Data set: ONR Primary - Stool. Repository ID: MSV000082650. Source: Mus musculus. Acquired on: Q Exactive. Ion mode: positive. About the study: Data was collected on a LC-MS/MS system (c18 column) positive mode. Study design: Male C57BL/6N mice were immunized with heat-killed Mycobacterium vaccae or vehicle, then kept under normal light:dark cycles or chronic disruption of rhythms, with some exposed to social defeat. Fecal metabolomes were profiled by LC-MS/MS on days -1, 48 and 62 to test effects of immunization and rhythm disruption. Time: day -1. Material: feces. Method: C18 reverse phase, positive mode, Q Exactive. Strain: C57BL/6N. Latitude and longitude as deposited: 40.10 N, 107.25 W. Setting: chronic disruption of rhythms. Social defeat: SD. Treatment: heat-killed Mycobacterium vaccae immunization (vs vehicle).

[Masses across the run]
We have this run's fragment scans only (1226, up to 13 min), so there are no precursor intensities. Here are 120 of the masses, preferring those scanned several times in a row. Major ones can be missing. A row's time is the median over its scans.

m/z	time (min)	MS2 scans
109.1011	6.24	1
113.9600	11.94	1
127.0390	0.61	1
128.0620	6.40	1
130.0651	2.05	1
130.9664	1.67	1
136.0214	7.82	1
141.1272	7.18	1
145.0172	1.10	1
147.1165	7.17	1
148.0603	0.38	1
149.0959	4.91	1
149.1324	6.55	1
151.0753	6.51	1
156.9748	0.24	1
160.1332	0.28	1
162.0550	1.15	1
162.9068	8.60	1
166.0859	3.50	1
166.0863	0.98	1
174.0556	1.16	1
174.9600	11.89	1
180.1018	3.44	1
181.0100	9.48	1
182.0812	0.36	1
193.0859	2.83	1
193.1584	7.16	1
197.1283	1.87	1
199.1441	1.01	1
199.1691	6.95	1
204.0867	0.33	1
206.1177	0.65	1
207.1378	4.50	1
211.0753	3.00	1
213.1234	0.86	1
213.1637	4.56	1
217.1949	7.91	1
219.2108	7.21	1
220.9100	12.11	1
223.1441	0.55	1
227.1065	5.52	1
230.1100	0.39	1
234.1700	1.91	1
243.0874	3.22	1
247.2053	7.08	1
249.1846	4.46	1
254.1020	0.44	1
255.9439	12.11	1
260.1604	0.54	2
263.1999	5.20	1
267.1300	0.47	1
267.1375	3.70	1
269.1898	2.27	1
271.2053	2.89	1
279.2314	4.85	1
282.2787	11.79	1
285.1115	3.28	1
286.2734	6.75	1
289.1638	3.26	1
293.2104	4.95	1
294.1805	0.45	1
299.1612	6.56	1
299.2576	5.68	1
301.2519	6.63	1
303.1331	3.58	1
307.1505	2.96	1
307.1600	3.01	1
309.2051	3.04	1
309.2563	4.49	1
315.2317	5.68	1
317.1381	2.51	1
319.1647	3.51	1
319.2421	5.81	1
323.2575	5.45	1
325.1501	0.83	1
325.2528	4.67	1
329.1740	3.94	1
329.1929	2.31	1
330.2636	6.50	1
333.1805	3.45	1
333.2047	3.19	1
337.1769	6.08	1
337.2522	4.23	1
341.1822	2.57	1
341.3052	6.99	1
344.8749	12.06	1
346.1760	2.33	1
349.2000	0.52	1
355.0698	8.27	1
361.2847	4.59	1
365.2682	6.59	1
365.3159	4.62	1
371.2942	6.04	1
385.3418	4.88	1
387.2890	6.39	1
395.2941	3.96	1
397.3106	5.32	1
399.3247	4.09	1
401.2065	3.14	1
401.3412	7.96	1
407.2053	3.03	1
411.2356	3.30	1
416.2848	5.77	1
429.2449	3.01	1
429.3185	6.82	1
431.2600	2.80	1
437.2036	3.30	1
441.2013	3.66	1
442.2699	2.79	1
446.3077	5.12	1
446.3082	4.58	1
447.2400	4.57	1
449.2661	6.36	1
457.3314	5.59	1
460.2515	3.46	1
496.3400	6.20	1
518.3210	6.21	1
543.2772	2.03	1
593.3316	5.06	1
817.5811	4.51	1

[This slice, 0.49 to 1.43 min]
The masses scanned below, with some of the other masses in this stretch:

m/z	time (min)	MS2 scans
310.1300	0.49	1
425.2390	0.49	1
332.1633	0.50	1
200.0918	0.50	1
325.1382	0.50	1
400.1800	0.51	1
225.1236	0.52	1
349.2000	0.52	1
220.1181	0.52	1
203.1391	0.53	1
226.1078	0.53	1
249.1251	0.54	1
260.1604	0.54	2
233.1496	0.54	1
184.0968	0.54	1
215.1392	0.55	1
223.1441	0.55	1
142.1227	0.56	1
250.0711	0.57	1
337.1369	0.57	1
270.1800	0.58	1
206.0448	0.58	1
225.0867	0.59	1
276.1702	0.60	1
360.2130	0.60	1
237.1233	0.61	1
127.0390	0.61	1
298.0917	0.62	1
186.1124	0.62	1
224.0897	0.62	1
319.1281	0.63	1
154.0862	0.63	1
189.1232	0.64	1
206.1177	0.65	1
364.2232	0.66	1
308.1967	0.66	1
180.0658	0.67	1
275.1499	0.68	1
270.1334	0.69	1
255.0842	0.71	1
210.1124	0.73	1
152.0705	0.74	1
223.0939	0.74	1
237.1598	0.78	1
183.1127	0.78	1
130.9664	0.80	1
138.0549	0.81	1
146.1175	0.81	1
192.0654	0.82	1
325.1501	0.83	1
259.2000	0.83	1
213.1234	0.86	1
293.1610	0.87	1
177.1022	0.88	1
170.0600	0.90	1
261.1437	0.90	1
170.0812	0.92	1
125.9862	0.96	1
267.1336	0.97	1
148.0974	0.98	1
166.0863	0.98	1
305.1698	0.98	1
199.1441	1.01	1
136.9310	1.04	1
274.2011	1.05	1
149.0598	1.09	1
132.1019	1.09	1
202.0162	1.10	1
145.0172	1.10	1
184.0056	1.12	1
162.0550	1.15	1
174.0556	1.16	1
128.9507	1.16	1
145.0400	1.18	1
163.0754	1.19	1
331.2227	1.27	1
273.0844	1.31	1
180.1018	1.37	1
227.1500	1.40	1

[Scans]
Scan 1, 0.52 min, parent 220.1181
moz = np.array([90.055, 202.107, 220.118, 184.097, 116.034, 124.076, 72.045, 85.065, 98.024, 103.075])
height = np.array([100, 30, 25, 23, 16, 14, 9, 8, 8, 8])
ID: Neutral formula C9H17NO5 ([M+H]+); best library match pantothenic acid, SMILES CC(C)(CO)C(O)C(=O)NCCC(=O)O.
Peaks: 220.118 = C9H18NO5+ precursor; 202.107 = C9H16NO4+ (H2O lost); 184.097 = C9H14NO3+ (2 H2O lost); 124.076 = C7H10NO+; 116.034 = C4H6NO3+ (*C(=O)NCCC(=O)O); 103.075 = C5H11O2+ (*C(O)C(C)(C)CO); 98.024 = C4H4NO2+; 90.055 = C3H8NO2+; 85.065 = C5H9O+; 72.045 = C3H6NO+

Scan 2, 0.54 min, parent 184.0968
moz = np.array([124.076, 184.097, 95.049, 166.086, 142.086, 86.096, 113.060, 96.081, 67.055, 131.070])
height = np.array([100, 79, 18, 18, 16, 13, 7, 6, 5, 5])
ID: Comes out with scan 1, and together they fit one molecule, C9H17NO5, as [M+H]+ there and [M+H-2H2O]+ here. The ion is then C9H14NO3+.
Peaks: 184.097 = C9H14NO3+ precursor; 166.086 = C9H12NO2+ (H2O lost); 142.086 = C7H12NO2+ (C2H2O lost); 131.070 = C6H11O3+ (C3H3N lost); 124.076 = C7H10NO+ (C2H4O2 lost); 113.060 = C6H9O2+ (C3H5NO lost); 96.081 = C6H10N+ (C3H4O3 lost); 95.049 = C6H7O+ (C3H7NO2 lost); 86.096 = C5H12N+ (C4H2O3 lost); 67.055 = C5H7+

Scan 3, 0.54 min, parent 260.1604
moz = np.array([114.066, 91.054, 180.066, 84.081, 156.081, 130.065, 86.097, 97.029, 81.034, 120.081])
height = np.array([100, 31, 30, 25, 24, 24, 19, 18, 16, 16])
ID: Likely formula C11H21N3O4 ([M+H]+, ion C11H22N3O4+). A better scan would help confirm this. (p = 0.91).
Peaks: 130.065 = C9H8N+; 120.081 = C8H10N+; 114.066 = C4H8N3O+; 97.029 = C5H5O2+; 91.054 = C7H7+; 86.097 = C5H12N+; 84.081 = C5H10N+; 81.034 = C5H5O+

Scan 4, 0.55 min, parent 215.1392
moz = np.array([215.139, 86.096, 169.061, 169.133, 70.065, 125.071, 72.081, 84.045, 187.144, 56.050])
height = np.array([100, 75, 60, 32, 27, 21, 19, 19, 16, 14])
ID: Likely formula C10H18N2O3 ([M+H]+, ion C10H19N2O3+). (p = 0.80).
Peaks: 215.139 = C10H19N2O3+ precursor; 187.144 = C9H19N2O2+ (CO lost); 169.133 = C9H17N2O+ (CH2O2 lost); 125.071 = C6H9N2O+ (C4H10O2 lost); 86.096 = C5H12N+; 84.045 = C4H6NO+; 72.081 = C4H10N+; 70.065 = C4H8N+; 56.050 = C3H6N+

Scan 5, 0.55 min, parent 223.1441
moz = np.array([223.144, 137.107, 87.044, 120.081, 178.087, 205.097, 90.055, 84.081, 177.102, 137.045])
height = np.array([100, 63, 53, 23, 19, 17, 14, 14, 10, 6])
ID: Best ion formula, uncertain: C12H19N2O2+. (p = 0.50).
Peaks: 223.144 = C12H19N2O2+ precursor; 178.087 = C10H12NO2+ (C2H7N lost); 177.102 = C10H13N2O+ (C2H6O lost); 137.107 = C8H13N2+ (C4H6O2 lost); 120.081 = C8H10N+; 90.055 = C3H8NO2+; 87.044 = C4H7O2+; 84.081 = C5H10N+

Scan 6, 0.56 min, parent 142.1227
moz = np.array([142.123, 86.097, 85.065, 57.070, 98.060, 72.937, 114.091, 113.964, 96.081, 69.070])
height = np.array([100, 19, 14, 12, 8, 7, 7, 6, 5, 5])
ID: Ion formula C8H16NO+; adduct and structure open. (p = 0.97).
Peaks: 142.123 = C8H16NO+ precursor; 114.091 = C6H12NO+ (C2H4 lost); 98.060 = C5H8NO+ (C3H8 lost); 96.081 = C6H10N+ (C2H6O lost); 86.097 = C5H12N+ (C3H4O lost); 85.065 = C5H9O+ (C3H7N lost); 69.070 = C5H9+ (C3H7NO lost); 57.070 = C4H9+ (C4H7NO lost)

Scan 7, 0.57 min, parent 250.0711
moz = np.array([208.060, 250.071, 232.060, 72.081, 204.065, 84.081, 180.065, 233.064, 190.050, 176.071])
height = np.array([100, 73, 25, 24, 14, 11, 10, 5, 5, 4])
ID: Likely formula C12H11NO5 ([M+H]+, ion C12H12NO5+). (p = 0.82).
Peaks: 250.071 = C12H12NO5+ precursor; 232.060 = C12H10NO4+ (H2O lost); 208.060 = C10H10NO4+ (C2H2O lost); 204.065 = C11H10NO3+ (CH2O2 lost); 190.050 = C10H8NO3+ (C2H4O2 lost); 180.065 = C9H10NO3+ (C3H2O2 lost); 176.071 = C10H10NO2+ (C2H2O3 lost)

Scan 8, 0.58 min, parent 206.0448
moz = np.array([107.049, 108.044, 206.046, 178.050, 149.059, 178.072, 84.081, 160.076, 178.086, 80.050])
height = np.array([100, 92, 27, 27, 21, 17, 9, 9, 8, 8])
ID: Best ion formula, uncertain: C10H8NO4+. (p = 0.88).
Ranked candidates for C10H7NO4 [M+H]+: 0.42 xanthurenic acid, O=C(O)c1cc(O)c2cccc(O)c2n1; 0.58 none of these
Peaks: 206.046 = C10H8NO4+ precursor; 178.050 = C9H8NO3+ (CO lost); 108.044 = C6H6NO+ (C4H2O3 lost); 107.049 = C7H7O+ (C3HNO3 lost)

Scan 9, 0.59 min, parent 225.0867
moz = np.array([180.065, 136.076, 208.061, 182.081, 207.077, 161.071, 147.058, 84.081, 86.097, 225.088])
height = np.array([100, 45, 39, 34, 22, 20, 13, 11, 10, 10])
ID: Likely formula C10H12N2O4 ([M+H]+, ion C10H13N2O4+). (p = 0.82).
Peaks: 225.088 = C10H13N2O4+ precursor; 208.061 = C10H10NO4+ (NH3 lost); 207.077 = C10H11N2O3+ (H2O lost); 182.081 = C9H12NO3+ (HNCO lost); 180.065 = C9H10NO3+ (CH3NO lost); 161.071 = C9H9N2O+ (CH2O2 + H2O lost); 136.076 = C8H10NO+ (C2H3NO3 lost); 84.081 = C5H10N+

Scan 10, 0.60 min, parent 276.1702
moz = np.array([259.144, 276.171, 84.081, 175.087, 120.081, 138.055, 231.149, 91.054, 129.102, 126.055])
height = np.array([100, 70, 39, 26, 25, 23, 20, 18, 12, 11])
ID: Ion formula C15H22N3O2+; adduct and structure open. (p = 1.00).
Ranked candidates for C15H21N3O2 [M+H]+: 0.41 3-(4-aminobutyl)-6-benzylpiperazine-2,5-dione, NCCCCC1NC(=O)C(Cc2ccccc2)NC1=O; 0.59 none of these
Peaks: 276.171 = C15H22N3O2+ precursor; 259.144 = C15H19N2O2+ (NH3 lost); 231.149 = C14H19N2O+ (CH3NO lost); 175.087 = C10H11N2O+; 138.055 = C7H8NO2+; 129.102 = C6H13N2O+; 126.055 = C6H8NO2+; 120.081 = C8H10N+; 91.054 = C7H7+; 84.081 = C5H10N+

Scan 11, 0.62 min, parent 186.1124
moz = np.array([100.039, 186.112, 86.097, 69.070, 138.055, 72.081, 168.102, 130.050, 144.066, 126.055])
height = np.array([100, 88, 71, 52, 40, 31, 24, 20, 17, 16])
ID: Ion formula C9H16NO3+; adduct and structure open. (p = 1.00).
Peaks: 186.112 = C9H16NO3+ precursor; 168.102 = C9H14NO2+ (H2O lost); 144.066 = C6H10NO3+ (C3H6 lost); 138.055 = C7H8NO2+; 130.050 = C5H8NO3+ (C4H8 lost); 126.055 = C6H8NO2+ (C3H8O lost); 100.039 = C4H6NO2+ (C5H10O lost); 86.097 = C5H12N+; 72.081 = C4H10N+; 69.070 = C5H9+

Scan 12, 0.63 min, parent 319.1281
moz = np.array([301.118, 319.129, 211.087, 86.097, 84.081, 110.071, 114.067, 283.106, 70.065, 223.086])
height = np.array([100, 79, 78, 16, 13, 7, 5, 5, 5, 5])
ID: Best ion formula, uncertain: C16H19N2O5+. (p = 0.80).
Peaks: 319.129 = C16H19N2O5+ precursor; 301.118 = C16H17N2O4+ (H2O lost); 223.086 = C14H11N2O+; 211.087 = C13H11N2O+; 86.097 = C5H12N+; 84.081 = C5H10N+; 70.065 = C4H8N+

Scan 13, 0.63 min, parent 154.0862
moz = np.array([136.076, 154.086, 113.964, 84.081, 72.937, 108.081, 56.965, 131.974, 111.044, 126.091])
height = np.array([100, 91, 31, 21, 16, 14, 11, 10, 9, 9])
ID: Ion formula C8H12NO2+; adduct and structure open. (p = 1.00).
Peaks: 154.086 = C8H12NO2+ precursor; 136.076 = C8H10NO+ (H2O lost); 126.091 = C7H12NO+ (CO lost); 111.044 = C6H7O2+ (C2H5N lost); 108.081 = C7H10N+ (CH2O2 lost); 84.081 = C5H10N+ (C3H2O2 lost)

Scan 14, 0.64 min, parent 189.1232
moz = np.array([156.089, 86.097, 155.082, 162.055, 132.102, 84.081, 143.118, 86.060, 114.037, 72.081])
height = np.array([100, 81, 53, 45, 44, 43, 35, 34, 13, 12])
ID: Likely formula C8H16N2O3 ([M+H]+, ion C8H17N2O3+). (p = 0.97).
Peaks: 155.082 = C7H11N2O2+; 143.118 = C7H15N2O+ (CH2O2 lost); 132.102 = C6H14NO2+ (C2H3NO lost); 86.097 = C5H12N+; 86.060 = C4H8NO+; 84.081 = C5H10N+; 72.081 = C4H10N+

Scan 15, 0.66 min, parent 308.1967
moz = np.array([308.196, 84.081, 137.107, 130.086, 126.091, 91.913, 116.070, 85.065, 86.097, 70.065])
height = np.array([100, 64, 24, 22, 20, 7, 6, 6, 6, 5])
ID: Ion formula C16H26N3O3+; adduct and structure open. (p = 1.00).
Ranked candidates for C16H25N3O3 [M+H]+: 0.09 CC(=O)NC(CCCCn1c(C)nc2c1CCCC2)C(=O)O (in silico); 0.04 CC(=O)NC(CCCCn1ccnc1C1CCCC1)C(=O)O (in silico); 0.87 none of these
Peaks: 308.196 = C16H26N3O3+ precursor; 137.107 = C8H13N2+; 130.086 = C6H12NO2+; 126.091 = C7H12NO+; 116.070 = C5H10NO2+; 86.097 = C5H12N+; 85.065 = C5H9O+; 84.081 = C5H10N+; 70.065 = C4H8N+

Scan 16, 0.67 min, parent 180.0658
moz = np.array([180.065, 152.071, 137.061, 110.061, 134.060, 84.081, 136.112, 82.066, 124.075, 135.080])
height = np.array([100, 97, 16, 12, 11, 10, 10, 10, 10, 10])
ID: Ion formula C9H10NO3+; adduct and structure open. (p = 0.99).
Peaks: 180.065 = C9H10NO3+ precursor; 152.071 = C8H10NO2+ (CO lost); 137.061 = C8H9O2+ (HNCO lost); 134.060 = C8H8NO+ (CH2O2 lost); 124.075 = C7H10NO+ (C2O2 lost); 110.061 = C6H8NO+ (C3H2O2 lost); 82.066 = C5H8N+ (C4H2O3 lost)

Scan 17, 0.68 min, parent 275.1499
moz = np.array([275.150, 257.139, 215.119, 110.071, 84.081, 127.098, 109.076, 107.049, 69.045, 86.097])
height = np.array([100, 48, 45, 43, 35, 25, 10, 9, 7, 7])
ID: Ion formula C14H19N4O2+; adduct and structure open. (p = 0.97).
Peaks: 275.150 = C14H19N4O2+ precursor; 257.139 = C14H17N4O+ (H2O lost); 127.098 = C5H11N4+; 110.071 = C5H8N3+; 109.076 = C6H9N2+; 107.049 = C7H7O+; 86.097 = C5H12N+; 84.081 = C5H10N+; 69.045 = C3H5N2+

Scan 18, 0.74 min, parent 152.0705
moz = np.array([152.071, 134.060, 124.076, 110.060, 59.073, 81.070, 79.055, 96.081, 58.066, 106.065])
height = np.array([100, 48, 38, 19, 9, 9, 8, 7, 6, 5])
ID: Ion formula C8H10NO2+; adduct and structure open. (p = 1.00).
Peaks: 152.071 = C8H10NO2+ precursor; 134.060 = C8H8NO+ (H2O lost); 124.076 = C7H10NO+ (CO lost); 110.060 = C6H8NO+ (C2H2O lost); 106.065 = C7H8N+ (CH2O2 lost); 96.081 = C6H10N+ (C2O2 lost); 81.070 = C6H9+ (C2HNO2 lost); 79.055 = C6H7+ (C2H3NO2 lost)

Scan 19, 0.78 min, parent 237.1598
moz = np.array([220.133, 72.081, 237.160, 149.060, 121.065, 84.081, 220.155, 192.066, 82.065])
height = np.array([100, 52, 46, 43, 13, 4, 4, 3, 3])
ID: Likely formula C13H20N2O2 ([M+H]+, ion C13H21N2O2+). (p = 0.98).
Ranked candidates for C13H20N2O2 [M+H]+: 0.10 N-(4-aminobutyl)-3-(2-hydroxyphenyl)propanamide, NCCCCNC(=O)CCc1ccccc1O; 0.08 N-(4-aminobutyl)-3-(4-hydroxyphenyl)propanimidic acid, NCCCCNC(=O)CCc1ccc(O)cc1; 0.03 NCCCCNC(=O)CCc1cccc(O)c1 (in silico); 0.79 none of these
Peaks: 237.160 = C13H21N2O2+ precursor; 220.133 = C13H18NO2+ (NH3 lost); 149.060 = C9H9O2+ (C4H12N2 lost); 121.065 = C8H9O+; 84.081 = C5H10N+; 72.081 = C4H10N+

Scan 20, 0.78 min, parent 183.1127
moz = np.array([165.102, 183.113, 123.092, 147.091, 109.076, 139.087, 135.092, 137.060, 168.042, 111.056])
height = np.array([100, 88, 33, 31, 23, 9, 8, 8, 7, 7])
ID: Ion formula C9H15N2O2+; adduct and structure open. (p = 0.99).
Peaks: 183.113 = C9H15N2O2+ precursor; 165.102 = C9H13N2O+ (H2O lost); 147.091 = C9H11N2+ (2 H2O lost); 139.087 = C7H11N2O+ (C2H4O lost); 137.060 = C8H9O2+ (CH6N2 lost); 135.092 = C8H11N2+ (CH4O2 lost); 123.092 = C7H11N2+ (C2H4O2 lost); 111.056 = C5H7N2O+ (C4H8O lost); 109.076 = C6H9N2+ (C3H6O2 lost)

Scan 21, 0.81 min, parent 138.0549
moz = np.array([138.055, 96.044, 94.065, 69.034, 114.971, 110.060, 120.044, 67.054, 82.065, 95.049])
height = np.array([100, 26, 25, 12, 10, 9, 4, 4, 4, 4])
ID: Ion formula C7H8NO2+; adduct and structure open. (p = 1.00).
Peaks: 138.055 = C7H8NO2+ precursor; 120.044 = C7H6NO+ (H2O lost); 110.060 = C6H8NO+ (CO lost); 96.044 = C5H6NO+ (C2H2O lost); 95.049 = C6H7O+ (HNCO lost); 94.065 = C6H8N+ (CO2 lost); 82.065 = C5H8N+ (C2O2 lost); 69.034 = C4H5O+ (C3H3NO lost); 67.054 = C5H7+ (C2HNO2 lost)

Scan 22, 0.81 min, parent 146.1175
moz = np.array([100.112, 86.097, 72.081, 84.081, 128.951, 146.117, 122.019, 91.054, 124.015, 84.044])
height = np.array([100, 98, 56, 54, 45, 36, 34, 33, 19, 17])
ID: Ion formula C7H16NO2+; adduct and structure open. (p = 1.00).
Peaks: 146.117 = C7H16NO2+ precursor; 100.112 = C6H14N+ (CH2O2 lost); 86.097 = C5H12N+ (C2H4O2 lost); 84.081 = C5H10N+ (C2H6O2 lost); 84.044 = C4H6NO+; 72.081 = C4H10N+ (C3H6O2 lost)

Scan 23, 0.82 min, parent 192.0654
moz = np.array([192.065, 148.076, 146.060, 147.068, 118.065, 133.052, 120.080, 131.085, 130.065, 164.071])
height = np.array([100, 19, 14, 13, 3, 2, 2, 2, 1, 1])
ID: Likely formula C10H9NO3 ([M+H]+, ion C10H10NO3+). (p = 0.96).
Peaks: 192.065 = C10H10NO3+ precursor; 164.071 = C9H10NO2+ (CO lost); 148.076 = C9H10NO+ (CO2 lost); 147.068 = C9H9NO+•; 146.060 = C9H8NO+ (CH2O2 lost); 130.065 = C9H8N+ (CH2O3 lost); 120.080 = C8H10N+ (C2O3 lost); 118.065 = C8H8N+ (C2H2O3 lost)

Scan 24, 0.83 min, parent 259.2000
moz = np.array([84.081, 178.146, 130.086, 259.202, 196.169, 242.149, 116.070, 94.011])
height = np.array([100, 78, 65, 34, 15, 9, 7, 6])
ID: Likely formula C13H26N2O3 ([M+H]+, ion C13H27N2O3+). (p = 0.93).
Peaks: 259.202 = C13H27N2O3+ precursor; 196.169 = C12H22NO+ (CH5NO2 lost); 178.146 = C11H18N2+•; 130.086 = C6H12NO2+; 116.070 = C5H10NO2+; 84.081 = C5H10N+

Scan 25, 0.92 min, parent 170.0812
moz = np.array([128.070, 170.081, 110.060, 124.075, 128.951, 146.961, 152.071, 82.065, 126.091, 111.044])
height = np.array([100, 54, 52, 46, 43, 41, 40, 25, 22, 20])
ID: Ion formula C8H12NO3+; adduct and structure open. (p = 1.00).
Peaks: 170.081 = C8H12NO3+ precursor; 152.071 = C8H10NO2+ (H2O lost); 128.070 = C6H10NO2+ (C2H2O lost); 126.091 = C7H12NO+ (CO2 lost); 124.075 = C7H10NO+ (CH2O2 lost); 111.044 = C6H7O2+ (C2H5NO lost); 110.060 = C6H8NO+ (C2H4O2 lost); 82.065 = C5H8N+ (C3H4O3 lost)

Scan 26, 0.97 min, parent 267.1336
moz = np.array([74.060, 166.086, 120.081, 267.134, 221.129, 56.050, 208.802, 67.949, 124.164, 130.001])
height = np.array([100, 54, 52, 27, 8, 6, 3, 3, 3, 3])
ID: Neutral formula C13H18N2O4 ([M+H]+); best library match H-Thr-Phe-OH, SMILES CC(O)C(N)C(=O)NC(Cc1ccccc1)C(=O)O.
Peaks: 267.134 = C13H19N2O4+ precursor; 221.129 = C12H17N2O2+ (CH2O2 lost); 166.086 = C9H12NO2+ (*NC(Cc1ccccc1)C(=O)O); 120.081 = C8H10N+ phenylalanine immonium; 74.060 = C3H8NO+; 56.050 = C3H6N+

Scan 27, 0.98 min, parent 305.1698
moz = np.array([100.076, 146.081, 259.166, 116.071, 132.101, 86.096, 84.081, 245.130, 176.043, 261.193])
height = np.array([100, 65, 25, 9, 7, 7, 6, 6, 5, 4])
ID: Likely formula C13H24N2O6 ([M+H]+, ion C13H25N2O6+). (p = 0.98).
Ranked candidates for C13H24N2O6 [M+H]+: 0.05 CCC(C)C(NC(=O)C(NC(C)C(=O)O)C(C)O)C(=O)O (in silico); 0.05 CCC(C)C(NC(=O)C(C)NC(C(=O)O)C(C)O)C(=O)O (in silico); 0.90 none of these
Peaks: 259.166 = C12H23N2O4+ (CH2O2 lost); 146.081 = C6H12NO3+; 132.101 = C6H14NO2+; 116.071 = C5H10NO2+; 100.076 = C5H10NO+; 86.096 = C5H12N+; 84.081 = C5H10N+

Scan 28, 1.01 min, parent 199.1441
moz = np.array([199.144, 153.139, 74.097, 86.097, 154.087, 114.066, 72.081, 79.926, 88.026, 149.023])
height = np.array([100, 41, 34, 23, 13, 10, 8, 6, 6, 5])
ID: Ion formula C10H19N2O2+; adduct and structure open. (p = 0.99). Likely class: Carboxylic acids and derivatives.
Peaks: 199.144 = C10H19N2O2+ precursor; 154.087 = C8H12NO2+ (C2H7N lost); 153.139 = C9H17N2+ (CH2O2 lost); 86.097 = C5H12N+; 74.097 = C4H12N+; 72.081 = C4H10N+

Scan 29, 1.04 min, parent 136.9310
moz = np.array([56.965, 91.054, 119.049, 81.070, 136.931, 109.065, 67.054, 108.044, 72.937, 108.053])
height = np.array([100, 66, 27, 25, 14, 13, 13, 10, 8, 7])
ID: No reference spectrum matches. No confident formula. Losses from the precursor: HPO3 to 56.965.

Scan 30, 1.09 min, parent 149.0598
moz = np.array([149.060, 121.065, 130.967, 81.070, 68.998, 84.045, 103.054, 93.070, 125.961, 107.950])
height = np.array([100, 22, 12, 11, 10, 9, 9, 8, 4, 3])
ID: Ion formula C9H9O2+; adduct and structure open. (p = 1.00).
Peaks: 149.060 = C9H9O2+ precursor; 121.065 = C8H9O+ (CO lost); 103.054 = C8H7+ (CH2O2 lost); 93.070 = C7H9+ (C2O2 lost); 68.998 = C3HO2+ (C6H8 lost)

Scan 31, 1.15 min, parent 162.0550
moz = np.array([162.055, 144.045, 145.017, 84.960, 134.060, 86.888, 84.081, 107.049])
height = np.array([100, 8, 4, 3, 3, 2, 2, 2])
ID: Likely formula C9H7NO2 ([M+H]+, ion C9H8NO2+). (p = 0.99).
Ranked candidates for C9H7NO2 [M+H]+: 0.29 Quinoline-4,8-diol, Oc1ccnc2c(O)cccc12; 0.05 Jineol, Oc1cnc2c(O)cccc2c1; 0.66 none of these
Peaks: 162.055 = C9H8NO2+ precursor; 144.045 = C9H6NO+ (H2O lost); 134.060 = C8H8NO+ (CO lost); 107.049 = C7H7O+ (C2HNO lost)

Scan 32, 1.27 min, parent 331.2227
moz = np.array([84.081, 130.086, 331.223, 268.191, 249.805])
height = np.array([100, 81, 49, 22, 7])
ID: Likely formula C16H30N2O5 ([M+H]+, ion C16H31N2O5+). (p = 0.97).
Ranked candidates for C16H30N2O5 [M+H]+: 0.12 NC(CCCCNC(=O)CCCCCCCCC(=O)O)C(=O)O (in silico); 0.07 NCCCCC(NC(=O)CCCCCCCCC(=O)O)C(=O)O (in silico); 0.81 none of these
Peaks: 331.223 = C16H31N2O5+ precursor; 268.191 = C15H26NO3+ (CH5NO2 lost); 130.086 = C6H12NO2+; 84.081 = C5H10N+

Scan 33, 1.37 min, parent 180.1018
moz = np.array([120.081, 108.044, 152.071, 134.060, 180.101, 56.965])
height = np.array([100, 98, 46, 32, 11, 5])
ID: Likely formula C10H13NO2 ([M+H]+, ion C10H14NO2+). (p = 0.97).
Ranked candidates for C10H13NO2 [M+H]+: 0.06 N-[4-(2-hydroxyethyl)phenyl]acetamide, CC(=O)Nc1ccc(CCO)cc1; 0.04 Methyl l-phenylalaninate, COC(=O)C(N)Cc1ccccc1; 0.90 none of these
Peaks: 180.101 = C10H14NO2+ precursor; 152.071 = C8H10NO2+ (C2H4 lost); 134.060 = C8H8NO+ (C2H6O lost); 120.081 = C8H10N+ (C2H4O2 lost); 108.044 = C6H6NO+ (C4H8O lost)

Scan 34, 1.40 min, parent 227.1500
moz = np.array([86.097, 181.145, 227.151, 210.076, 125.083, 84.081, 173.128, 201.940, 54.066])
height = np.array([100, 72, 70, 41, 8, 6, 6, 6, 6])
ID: Likely formula C10H18N4O2 ([M+H]+, ion C10H19N4O2+). (p = 0.98). Likely class: Carboxylic acids and derivatives.
Ranked candidates for C10H18N4O2 [M+H]+: 0.32 CC(C)CC(NCc1cn(C)nn1)C(=O)O; 0.03 CC(C)CC(NCc1ncnn1C)C(=O)O; 0.65 none of these
Peaks: 227.151 = C10H19N4O2+ precursor; 181.145 = C9H17N4+ (CH2O2 lost); 173.128 = C8H17N2O2+ (C2H2N2 lost); 125.083 = C5H9N4+; 86.097 = C5H12N+; 84.081 = C5H10N+

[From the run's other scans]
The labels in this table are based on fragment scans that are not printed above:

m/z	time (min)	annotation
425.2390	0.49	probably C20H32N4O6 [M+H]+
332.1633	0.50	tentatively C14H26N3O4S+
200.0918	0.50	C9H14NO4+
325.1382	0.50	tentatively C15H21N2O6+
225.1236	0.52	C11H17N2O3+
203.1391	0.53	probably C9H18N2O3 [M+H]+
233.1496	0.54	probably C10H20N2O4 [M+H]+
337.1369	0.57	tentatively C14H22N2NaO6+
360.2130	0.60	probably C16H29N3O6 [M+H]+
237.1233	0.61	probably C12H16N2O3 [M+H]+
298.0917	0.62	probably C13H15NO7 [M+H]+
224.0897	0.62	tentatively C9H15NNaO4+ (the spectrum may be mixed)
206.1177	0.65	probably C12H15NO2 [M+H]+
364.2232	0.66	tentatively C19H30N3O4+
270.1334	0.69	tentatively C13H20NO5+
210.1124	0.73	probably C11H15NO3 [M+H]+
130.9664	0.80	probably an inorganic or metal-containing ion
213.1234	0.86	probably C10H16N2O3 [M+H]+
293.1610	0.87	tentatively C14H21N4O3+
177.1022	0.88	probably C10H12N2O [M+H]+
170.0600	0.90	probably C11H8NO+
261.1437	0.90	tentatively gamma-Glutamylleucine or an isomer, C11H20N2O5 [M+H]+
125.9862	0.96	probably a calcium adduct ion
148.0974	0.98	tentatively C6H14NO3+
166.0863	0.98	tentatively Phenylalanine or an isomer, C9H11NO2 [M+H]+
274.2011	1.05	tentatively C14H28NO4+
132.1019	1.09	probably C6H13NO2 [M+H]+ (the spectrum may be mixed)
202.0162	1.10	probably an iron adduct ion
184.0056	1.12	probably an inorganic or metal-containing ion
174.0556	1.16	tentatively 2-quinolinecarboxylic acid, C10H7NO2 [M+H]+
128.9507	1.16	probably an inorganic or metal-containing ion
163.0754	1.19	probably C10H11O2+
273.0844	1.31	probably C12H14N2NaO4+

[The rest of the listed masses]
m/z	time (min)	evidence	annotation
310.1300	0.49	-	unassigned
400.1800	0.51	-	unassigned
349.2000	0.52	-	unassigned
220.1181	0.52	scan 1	putatively pantothenic acid, C9H17NO5 [M+H]+
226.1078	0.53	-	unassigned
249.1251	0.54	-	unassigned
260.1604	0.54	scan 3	probably C11H21N3O4 [M+H]+
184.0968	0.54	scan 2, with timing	probably [M+H-2H2O]+ of the molecule that gives 220.1181 (putatively pantothenic acid)
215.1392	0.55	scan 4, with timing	probably [M+H-H2O]+ of the molecule that gives 233.1496 (C10H20N2O4)
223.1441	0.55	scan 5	tentatively C12H19N2O2+
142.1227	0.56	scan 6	C8H16NO+
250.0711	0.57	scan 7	probably C12H11NO5 [M+H]+
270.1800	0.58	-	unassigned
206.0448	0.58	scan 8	tentatively C10H8NO4+
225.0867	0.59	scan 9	probably C10H12N2O4 [M+H]+
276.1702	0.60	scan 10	C15H22N3O2+
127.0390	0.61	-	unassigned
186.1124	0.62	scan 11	C9H16NO3+
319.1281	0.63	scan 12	tentatively C16H19N2O5+
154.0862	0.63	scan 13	C8H12NO2+
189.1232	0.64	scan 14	probably C8H16N2O3 [M+H]+
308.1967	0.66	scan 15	C16H26N3O3+
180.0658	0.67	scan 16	C9H10NO3+
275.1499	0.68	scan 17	C14H19N4O2+
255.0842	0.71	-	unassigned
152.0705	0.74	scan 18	C8H10NO2+
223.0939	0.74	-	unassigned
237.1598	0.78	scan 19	probably C13H20N2O2 [M+H]+
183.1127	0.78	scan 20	C9H15N2O2+
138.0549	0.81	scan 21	C7H8NO2+
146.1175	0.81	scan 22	C7H16NO2+
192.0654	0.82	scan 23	probably C10H9NO3 [M+H]+
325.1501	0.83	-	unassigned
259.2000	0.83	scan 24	probably C13H26N2O3 [M+H]+
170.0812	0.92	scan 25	C8H12NO3+
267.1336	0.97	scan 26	putatively H-Thr-Phe-OH, C13H18N2O4 [M+H]+
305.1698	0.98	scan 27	probably C13H24N2O6 [M+H]+
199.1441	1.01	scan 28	C10H19N2O2+
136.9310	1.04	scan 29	unassigned
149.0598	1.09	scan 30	C9H9O2+
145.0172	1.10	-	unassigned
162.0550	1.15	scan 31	probably C9H7NO2 [M+H]+
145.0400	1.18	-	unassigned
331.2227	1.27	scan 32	probably C16H30N2O5 [M+H]+
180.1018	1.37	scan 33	probably C10H13NO2 [M+H]+
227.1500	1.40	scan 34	probably C10H18N4O2 [M+H]+

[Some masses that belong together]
- At 0.52 min, 2 masses probably come from one molecule, putatively pantothenic acid (C9H17NO5): 220.1181 [M+H]+ and 184.0968 [M+H-2H2O]+.
- At 0.54 min, 2 masses probably come from one molecule, C10H20N2O4: 233.1496 [M+H]+ and 215.1392 [M+H-H2O]+.